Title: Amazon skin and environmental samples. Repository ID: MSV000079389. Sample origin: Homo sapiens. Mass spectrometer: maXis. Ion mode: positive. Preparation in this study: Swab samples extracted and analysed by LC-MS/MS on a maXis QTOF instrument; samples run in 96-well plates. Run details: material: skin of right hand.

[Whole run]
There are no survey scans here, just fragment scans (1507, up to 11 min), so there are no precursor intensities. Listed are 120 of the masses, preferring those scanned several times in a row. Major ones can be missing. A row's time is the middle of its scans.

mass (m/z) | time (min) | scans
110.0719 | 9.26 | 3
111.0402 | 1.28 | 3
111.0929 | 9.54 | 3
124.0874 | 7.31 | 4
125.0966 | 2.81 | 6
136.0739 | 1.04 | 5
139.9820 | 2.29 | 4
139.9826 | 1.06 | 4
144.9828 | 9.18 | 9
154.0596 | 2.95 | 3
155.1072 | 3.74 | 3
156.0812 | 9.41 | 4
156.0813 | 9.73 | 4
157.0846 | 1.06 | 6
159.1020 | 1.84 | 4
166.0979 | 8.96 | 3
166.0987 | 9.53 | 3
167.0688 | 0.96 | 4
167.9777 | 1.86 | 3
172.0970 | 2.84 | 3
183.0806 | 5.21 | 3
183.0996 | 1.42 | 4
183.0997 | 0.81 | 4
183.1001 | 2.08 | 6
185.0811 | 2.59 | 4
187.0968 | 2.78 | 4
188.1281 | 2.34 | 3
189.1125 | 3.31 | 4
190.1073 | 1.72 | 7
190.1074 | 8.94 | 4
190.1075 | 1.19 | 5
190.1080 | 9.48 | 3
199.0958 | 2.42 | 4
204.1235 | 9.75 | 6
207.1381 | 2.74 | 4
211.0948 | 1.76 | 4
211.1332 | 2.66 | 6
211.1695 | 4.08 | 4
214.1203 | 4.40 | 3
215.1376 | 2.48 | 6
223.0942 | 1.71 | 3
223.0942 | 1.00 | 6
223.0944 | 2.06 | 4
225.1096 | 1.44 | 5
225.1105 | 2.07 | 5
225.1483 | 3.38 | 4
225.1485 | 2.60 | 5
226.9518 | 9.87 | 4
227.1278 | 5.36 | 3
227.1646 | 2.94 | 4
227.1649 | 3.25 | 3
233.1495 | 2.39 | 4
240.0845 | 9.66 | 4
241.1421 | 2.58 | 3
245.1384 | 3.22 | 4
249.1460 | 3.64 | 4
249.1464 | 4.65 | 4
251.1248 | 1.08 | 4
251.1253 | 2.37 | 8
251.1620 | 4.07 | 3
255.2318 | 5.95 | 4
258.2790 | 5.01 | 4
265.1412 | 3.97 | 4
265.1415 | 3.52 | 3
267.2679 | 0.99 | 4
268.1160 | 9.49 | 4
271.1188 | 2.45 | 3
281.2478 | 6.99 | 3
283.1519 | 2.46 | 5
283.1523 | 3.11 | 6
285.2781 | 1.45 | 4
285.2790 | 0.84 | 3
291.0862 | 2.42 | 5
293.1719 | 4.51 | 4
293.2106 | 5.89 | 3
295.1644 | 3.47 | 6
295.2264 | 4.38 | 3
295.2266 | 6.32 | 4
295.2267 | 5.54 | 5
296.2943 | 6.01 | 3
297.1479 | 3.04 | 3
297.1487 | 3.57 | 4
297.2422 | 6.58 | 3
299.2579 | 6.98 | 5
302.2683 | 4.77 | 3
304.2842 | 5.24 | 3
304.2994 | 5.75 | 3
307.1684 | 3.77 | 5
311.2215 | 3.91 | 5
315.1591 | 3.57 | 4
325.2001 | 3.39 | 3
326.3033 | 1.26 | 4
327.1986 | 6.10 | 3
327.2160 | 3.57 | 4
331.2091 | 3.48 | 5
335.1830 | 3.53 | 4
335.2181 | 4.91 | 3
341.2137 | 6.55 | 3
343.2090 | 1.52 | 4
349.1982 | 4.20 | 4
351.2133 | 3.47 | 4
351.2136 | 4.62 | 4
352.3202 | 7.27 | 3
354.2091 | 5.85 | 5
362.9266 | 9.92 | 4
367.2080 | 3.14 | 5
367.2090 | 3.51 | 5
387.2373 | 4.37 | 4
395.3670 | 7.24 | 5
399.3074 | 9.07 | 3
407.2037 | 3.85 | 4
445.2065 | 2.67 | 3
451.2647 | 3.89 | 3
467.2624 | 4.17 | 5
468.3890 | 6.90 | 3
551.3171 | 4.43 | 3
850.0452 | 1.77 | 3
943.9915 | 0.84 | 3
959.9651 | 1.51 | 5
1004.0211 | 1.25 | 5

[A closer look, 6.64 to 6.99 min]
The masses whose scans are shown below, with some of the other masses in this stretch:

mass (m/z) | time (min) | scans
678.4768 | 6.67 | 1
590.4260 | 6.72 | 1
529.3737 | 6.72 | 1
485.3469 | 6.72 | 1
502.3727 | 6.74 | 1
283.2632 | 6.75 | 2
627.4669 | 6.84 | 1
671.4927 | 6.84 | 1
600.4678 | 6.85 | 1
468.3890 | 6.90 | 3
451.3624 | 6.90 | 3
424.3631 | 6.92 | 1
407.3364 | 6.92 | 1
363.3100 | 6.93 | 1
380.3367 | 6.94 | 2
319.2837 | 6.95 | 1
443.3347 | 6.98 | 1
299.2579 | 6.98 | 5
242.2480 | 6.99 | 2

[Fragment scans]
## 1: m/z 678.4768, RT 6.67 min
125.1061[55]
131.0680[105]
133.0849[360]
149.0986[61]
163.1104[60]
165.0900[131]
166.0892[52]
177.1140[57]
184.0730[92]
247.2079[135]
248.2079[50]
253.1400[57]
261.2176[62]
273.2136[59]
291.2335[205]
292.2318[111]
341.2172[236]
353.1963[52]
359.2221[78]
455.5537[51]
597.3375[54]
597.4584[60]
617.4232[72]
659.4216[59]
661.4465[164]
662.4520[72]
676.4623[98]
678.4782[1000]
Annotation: Ion formula probably C35H68NO11+.

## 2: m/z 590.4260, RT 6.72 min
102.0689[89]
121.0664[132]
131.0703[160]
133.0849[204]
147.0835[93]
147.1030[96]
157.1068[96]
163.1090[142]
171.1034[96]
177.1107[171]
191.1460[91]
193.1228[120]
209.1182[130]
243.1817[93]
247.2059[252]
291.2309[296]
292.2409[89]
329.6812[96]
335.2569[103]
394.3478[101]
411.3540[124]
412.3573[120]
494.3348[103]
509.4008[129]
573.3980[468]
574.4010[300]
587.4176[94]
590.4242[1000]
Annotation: Ion formula probably C31H60NO9+.

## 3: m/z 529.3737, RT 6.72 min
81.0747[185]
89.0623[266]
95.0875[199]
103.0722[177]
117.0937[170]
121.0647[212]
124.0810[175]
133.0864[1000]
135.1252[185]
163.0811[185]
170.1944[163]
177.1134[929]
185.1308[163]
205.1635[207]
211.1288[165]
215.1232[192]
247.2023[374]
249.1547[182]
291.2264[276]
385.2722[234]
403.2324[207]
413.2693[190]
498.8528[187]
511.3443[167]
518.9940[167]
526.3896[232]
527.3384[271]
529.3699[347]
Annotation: Ion C29H53O8+, likely [M+H]+ of C29H52O8; structure open. Much of the strong signal is not assigned to this ion.

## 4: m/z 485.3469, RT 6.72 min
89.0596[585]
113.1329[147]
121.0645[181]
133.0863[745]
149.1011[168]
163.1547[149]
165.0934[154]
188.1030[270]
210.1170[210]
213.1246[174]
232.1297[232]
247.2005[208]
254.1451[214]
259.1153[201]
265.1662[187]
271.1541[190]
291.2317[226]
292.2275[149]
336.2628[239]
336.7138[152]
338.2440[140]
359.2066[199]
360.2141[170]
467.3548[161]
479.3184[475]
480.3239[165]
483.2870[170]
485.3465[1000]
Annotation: Ion formula probably C27H49O7+.

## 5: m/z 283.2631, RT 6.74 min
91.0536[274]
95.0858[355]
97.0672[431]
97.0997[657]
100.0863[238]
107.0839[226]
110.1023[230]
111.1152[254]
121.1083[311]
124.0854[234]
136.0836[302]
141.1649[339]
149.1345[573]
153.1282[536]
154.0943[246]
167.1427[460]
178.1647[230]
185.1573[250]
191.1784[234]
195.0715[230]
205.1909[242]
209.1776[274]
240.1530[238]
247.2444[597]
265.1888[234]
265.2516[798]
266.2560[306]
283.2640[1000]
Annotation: Composition C18H35O2+; not identified further. Much of the strong signal is not assigned to this ion.

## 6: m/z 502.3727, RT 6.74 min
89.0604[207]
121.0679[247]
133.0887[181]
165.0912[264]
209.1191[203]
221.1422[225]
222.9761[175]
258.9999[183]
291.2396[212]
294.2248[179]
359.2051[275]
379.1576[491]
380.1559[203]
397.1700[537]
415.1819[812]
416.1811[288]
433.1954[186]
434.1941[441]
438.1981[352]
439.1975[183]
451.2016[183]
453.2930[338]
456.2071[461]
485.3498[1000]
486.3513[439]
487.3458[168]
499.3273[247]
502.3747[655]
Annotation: Ion formula probably C27H52NO7+. This scan alone may not settle the call. Much of the strong signal is not assigned to this ion.

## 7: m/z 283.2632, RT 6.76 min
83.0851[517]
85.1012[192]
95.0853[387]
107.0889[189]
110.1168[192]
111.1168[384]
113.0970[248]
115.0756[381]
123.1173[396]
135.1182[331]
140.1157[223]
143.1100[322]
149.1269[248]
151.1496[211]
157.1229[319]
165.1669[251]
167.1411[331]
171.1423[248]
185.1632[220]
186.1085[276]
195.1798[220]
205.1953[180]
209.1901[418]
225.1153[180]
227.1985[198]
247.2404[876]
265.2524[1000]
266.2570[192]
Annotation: Composition C18H35O2+; not identified further.
Annotated peaks:
83.0851: C6H11+
85.1012: C6H13+ (loss of C12H22O2)
95.0853: C7H11+ (loss of C11H24O2)
111.1168: C8H15+ (loss of C10H20O2)
113.0970: C7H13O+ (loss of C11H22O)
115.0756: C6H11O2+ (loss of C12H24)
123.1173: C9H15+ (loss of C9H20O2)
157.1229: C9H17O2+ (loss of C9H18)
205.1953: C15H25+
209.1901: C14H25O+ (loss of C4H10O)
247.2404: C18H31+ (loss of 2 H2O)
265.2524: C18H33O+ (loss of H2O)

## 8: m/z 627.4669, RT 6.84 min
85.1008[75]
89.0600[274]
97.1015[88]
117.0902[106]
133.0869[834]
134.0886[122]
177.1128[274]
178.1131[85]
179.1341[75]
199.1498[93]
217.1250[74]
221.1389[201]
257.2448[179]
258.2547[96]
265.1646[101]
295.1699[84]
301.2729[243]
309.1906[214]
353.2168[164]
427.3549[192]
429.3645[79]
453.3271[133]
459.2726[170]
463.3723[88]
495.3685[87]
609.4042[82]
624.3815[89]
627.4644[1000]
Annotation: [M+H]+ of C32H66O11; a weak lead is CCCCCCCCCCCCOCCOCCOCCOCCOCCOCCOCCOCCOCCOCCO or something close to it.
Annotated peaks:
85.1008: C6H13+
89.0600: C4H9O2+
97.1015: C7H13+
117.0902: C6H13O2+
133.0869: C6H13O3+
177.1128: C8H17O4+
221.1389: C10H21O5+
265.1646: C12H25O6+
295.1699: C20H23O2+
301.2729: C18H37O3+
309.1906: C14H29O7+
353.2168: C16H33O8+
495.3685: C29H51O6+
627.4644: precursor

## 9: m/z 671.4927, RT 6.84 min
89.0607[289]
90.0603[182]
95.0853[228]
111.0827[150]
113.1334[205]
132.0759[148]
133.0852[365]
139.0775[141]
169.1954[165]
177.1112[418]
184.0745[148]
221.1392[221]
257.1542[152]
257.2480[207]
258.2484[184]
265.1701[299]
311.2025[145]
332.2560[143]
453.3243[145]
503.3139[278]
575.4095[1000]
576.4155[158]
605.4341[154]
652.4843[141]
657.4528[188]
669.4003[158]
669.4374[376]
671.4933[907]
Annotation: Ion formula probably C34H71O12+.

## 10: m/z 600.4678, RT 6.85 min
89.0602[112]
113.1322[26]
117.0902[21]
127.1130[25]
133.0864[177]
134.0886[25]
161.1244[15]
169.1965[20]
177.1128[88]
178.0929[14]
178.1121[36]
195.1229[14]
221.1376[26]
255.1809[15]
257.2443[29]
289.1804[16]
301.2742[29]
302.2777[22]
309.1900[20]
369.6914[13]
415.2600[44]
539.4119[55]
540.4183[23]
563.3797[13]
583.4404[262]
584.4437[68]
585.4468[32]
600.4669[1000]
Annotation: Likely Polidocanol, CCCCCCCCCCCCOCCOCCOCCOCCOCCOCCOCCOCCOCCO or a close isomer (C30H62O10, [M+NH4]+).
Candidates for C30H62O10 [M+NH4]+, with the chance of each:
Polidocanol, CCCCCCCCCCCCOCCOCCOCCOCCOCCOCCOCCOCCOCCO, p=37%
other, p=63%
Annotated peaks:
89.0602: C4H9O2+
113.1322: C8H17+
117.0902: C6H13O2+
133.0864: C6H13O3+
177.1128: C8H17O4+
195.1229: C8H19O5+
221.1376: C10H21O5+
289.1804: C18H25O3+
301.2742: C18H37O3+
309.1900: C14H29O7+
539.4119: C28H59O9+ (loss of C2H7NO)
583.4404: C30H63O10+ (loss of NH3)
600.4669: precursor

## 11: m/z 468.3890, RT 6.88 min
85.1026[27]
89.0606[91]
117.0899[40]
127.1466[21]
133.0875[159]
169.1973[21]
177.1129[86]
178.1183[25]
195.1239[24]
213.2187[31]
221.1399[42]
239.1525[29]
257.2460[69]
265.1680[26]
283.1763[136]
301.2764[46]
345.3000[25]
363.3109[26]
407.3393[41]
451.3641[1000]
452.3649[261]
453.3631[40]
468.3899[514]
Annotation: [M+NH4]+ of C24H50O7; a weak lead is Hexaethylene glycol monododecyl ether, CCCCCCCCCCCCOCCOCCOCCOCCOCCOCCO or something close to it.
Annotated peaks:
257.2460: C16H33O2+
283.1763: C12H27O7+ (loss of C12H27N)
407.3393: C22H47O6+ (loss of C2H7NO)
451.3641: C24H51O7+ (loss of NH3)
468.3899: precursor

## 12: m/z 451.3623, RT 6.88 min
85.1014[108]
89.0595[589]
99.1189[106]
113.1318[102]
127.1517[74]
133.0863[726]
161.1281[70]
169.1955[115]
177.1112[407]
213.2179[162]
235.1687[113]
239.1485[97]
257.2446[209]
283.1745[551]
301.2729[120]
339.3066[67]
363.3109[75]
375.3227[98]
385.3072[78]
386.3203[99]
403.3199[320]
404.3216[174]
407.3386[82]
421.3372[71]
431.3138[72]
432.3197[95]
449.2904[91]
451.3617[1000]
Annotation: Appears at about the same time as scan 11, and the two masses fit one molecule, C24H50O7, as [M+NH4]+ there and [M+H]+ here. So this ion is probably C24H51O7+.
Candidates for C24H50O7 [M+H]+, with the chance of each:
Hexaethylene glycol monododecyl ether, CCCCCCCCCCCCOCCOCCOCCOCCOCCOCCO, p=46%
other, p=54%
Annotated peaks:
85.1014: C6H13+
113.1318: C8H17+
169.1955: C12H25+
235.1687: C15H23O2+
239.1485: C10H23O6+
283.1745: C12H27O7+ (loss of C12H24)
301.2729: C18H37O3+ (loss of C6H14O4)
363.3109: C20H43O5+ (loss of C4H8O2)
407.3386: C22H47O6+ (loss of C2H4O)
451.3617: precursor

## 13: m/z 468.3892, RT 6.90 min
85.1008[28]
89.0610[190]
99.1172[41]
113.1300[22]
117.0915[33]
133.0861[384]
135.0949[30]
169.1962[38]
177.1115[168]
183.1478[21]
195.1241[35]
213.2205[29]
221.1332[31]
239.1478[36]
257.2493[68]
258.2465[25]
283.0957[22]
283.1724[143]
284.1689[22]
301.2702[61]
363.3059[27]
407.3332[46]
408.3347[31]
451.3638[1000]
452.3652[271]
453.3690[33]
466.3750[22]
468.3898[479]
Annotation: [M+NH4]+ of C24H50O7; a weak lead is Hexaethylene glycol monododecyl ether, CCCCCCCCCCCCOCCOCCOCCOCCOCCOCCO or something close to it. Likely class: Organooxygen compounds.
Annotated peaks:
99.1172: C7H15+
451.3638: C24H51O7+ (loss of NH3)
468.3898: precursor

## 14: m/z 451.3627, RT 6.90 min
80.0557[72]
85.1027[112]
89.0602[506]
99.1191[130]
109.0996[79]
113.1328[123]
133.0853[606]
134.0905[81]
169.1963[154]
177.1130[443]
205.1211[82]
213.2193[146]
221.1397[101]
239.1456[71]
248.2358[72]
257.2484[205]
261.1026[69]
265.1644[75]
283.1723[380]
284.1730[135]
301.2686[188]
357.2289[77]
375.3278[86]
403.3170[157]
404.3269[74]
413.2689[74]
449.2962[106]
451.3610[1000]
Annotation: Comes out with scan 11, and the two masses fit one molecule, C24H50O7, as [M+NH4]+ there and [M+H]+ here. The ion is then C24H51O7+.

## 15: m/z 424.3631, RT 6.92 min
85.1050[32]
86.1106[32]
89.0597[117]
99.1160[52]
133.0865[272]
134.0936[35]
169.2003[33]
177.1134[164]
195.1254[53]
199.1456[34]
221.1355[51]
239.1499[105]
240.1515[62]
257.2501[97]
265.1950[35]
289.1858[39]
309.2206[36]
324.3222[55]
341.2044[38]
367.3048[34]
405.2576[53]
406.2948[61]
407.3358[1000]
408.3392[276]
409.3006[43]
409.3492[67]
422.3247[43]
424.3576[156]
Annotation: Ion formula probably C22H50NO6+. This ion alone may not settle the call.
Annotated peaks:
99.1160: C7H15+
239.1499: C10H23O6+ (loss of C12H27N)
407.3358: C22H47O6+ (loss of NH3)

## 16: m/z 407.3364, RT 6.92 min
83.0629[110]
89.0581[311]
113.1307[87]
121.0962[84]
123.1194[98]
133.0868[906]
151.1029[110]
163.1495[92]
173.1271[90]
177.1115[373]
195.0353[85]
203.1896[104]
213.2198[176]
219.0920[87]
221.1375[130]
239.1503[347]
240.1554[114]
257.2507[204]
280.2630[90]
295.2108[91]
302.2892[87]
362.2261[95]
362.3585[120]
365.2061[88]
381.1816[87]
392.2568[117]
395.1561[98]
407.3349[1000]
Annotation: [M+H]+ of C22H46O6; a weak lead is Laureth-5, CCCCCCCCCCCCOCCOCCOCCOCCOCCO or something close to it.
Candidates for C22H46O6 [M+H]+, with the chance of each:
Laureth-5, CCCCCCCCCCCCOCCOCCOCCOCCOCCO, p=40%
CCCCCCCC(C)CCCOCCOCCOCCOCCOCCO, p=5%
CCCCC(C)CCCCCCOCCOCCOCCOCCOCCO, p=5%
CCCCCCC(C)CCCCOCCOCCOCCOCCOCCO, p=4%
CCCC(C)CCCCCCCOCCOCCOCCOCCOCCO, p=4%
other, p=42%
Annotated peaks:
239.1503: C10H23O6+ (loss of C12H24)
295.2108: C14H31O6+ (loss of C8H16)
407.3349: precursor

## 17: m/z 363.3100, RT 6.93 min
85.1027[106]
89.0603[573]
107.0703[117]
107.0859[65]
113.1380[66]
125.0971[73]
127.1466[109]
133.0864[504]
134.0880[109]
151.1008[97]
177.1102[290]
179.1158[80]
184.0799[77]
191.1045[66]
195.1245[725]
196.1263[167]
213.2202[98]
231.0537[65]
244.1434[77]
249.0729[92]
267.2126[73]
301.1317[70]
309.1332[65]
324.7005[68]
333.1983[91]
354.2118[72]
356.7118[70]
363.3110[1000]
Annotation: Composition C20H43O5+; not identified further. This scan alone may not settle the call.

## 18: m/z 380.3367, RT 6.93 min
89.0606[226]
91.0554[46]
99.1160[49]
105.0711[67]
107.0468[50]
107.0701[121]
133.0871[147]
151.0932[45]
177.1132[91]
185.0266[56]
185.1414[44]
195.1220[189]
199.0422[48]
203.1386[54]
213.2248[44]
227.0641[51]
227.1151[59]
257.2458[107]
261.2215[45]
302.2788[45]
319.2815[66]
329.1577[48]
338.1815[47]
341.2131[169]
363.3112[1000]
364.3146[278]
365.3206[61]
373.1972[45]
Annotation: [M+NH4]+ of C20H42O5; a weak lead is 3,6,9,12-Tetraoxatetracosan-1-ol, CCCCCCCCCCCCOCCOCCOCCOCCO or something close to it. This scan alone may not settle the call.
Annotated peaks:
99.1160: C7H15+
107.0701: C4H11O3+
195.1220: C8H19O5+ (loss of C12H27N)
363.3112: C20H43O5+ (loss of NH3)

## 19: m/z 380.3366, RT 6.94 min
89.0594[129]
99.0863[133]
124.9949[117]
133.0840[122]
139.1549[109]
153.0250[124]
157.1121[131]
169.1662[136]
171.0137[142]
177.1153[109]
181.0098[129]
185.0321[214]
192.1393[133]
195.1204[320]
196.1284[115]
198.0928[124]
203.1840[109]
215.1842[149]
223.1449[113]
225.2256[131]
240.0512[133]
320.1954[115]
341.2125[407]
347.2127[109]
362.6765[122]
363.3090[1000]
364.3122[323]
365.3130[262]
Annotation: Likely 3,6,9,12-Tetraoxatetracosan-1-ol, CCCCCCCCCCCCOCCOCCOCCOCCO or a close isomer (C20H42O5, [M+NH4]+). Much of the strong signal is not assigned to this ion.

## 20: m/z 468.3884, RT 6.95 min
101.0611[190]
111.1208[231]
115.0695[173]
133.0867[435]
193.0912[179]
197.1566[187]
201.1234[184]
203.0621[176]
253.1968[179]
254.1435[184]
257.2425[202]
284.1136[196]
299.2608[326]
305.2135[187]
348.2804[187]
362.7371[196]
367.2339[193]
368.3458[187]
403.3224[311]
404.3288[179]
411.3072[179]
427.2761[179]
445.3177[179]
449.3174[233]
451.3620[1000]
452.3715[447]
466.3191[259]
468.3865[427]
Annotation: Ion formula probably C24H54NO7+. This scan alone may not settle the call. Much of the strong signal is not assigned to this ion.

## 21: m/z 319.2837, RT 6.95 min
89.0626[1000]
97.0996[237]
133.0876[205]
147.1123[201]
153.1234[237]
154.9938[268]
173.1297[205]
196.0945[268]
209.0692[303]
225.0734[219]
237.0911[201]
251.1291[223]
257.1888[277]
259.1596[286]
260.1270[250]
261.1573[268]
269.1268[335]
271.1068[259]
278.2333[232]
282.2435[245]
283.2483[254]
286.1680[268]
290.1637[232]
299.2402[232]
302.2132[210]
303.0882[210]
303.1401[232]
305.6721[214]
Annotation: Composition C18H39O4+; not identified further. This scan alone may not settle the call. Much of the strong signal is not assigned to this ion.

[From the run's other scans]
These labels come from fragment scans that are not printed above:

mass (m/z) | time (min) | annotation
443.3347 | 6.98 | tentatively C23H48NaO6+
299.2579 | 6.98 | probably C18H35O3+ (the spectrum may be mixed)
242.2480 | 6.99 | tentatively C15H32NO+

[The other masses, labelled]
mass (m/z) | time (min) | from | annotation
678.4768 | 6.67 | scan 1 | tentatively C35H68NO11+
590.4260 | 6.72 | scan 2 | tentatively C31H60NO9+
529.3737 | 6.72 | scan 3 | probably C29H52O8 [M+H]+ (the spectrum may be mixed)
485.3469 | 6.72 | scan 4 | tentatively C27H49O7+
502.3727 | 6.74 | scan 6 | tentatively C27H52NO7+ (the spectrum may be mixed)
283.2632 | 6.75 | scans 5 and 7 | probably C18H35O2+ (the spectrum may be mixed)
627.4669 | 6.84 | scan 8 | tentatively CCCCCCCCCCCCOCCOCCOCCOCCOCCOCCOCCOCCOCCOCCO or an isomer, C32H66O11 [M+H]+, usually a lab contaminant
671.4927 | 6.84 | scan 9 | tentatively C34H71O12+
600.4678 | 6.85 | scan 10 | likely Polidocanol or an isomer, C30H62O10 [M+NH4]+, usually a lab contaminant
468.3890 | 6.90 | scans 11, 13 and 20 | tentatively Hexaethylene glycol monododecyl ether or an isomer, C24H50O7 [M+NH4]+, usually a lab contaminant
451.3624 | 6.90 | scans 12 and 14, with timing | probably [M+H]+ of the molecule that gives 468.3890 (tentatively Hexaethylene glycol monododecyl ether or an isomer), usually a lab contaminant
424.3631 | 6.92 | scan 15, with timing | probably [M+NH4]+ of the molecule that gives 407.3364 (tentatively Laureth-5 or an isomer), usually a lab contaminant
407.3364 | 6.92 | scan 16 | tentatively Laureth-5 or an isomer, C22H46O6 [M+H]+, usually a lab contaminant
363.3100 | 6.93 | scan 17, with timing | probably [M+H]+ of the molecule that gives 380.3367 (likely 3,6,9,12-Tetraoxatetracosan-1-ol or an isomer), usually a lab contaminant
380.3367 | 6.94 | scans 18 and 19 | likely 3,6,9,12-Tetraoxatetracosan-1-ol or an isomer, C20H42O5 [M+NH4]+ (the spectrum may be mixed), usually a lab contaminant
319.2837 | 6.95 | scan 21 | probably C18H39O4+ (the spectrum may be mixed)

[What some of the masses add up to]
- At 6.90 min, 2 masses probably come from one molecule, tentatively Hexaethylene glycol monododecyl ether or an isomer (C24H50O7), usually a lab contaminant: 468.3890 [M+NH4]+ and 451.3624 [M+H]+.
- At 6.92 min, 2 masses probably come from one molecule, tentatively Laureth-5 or an isomer (C22H46O6), usually a lab contaminant: 407.3364 [M+H]+ and 424.3631 [M+NH4]+.
- At 6.94 min, 2 masses probably come from one molecule, likely 3,6,9,12-Tetraoxatetracosan-1-ol or an isomer (C20H42O5), usually a lab contaminant: 380.3367 [M+NH4]+ and 363.3100 [M+H]+.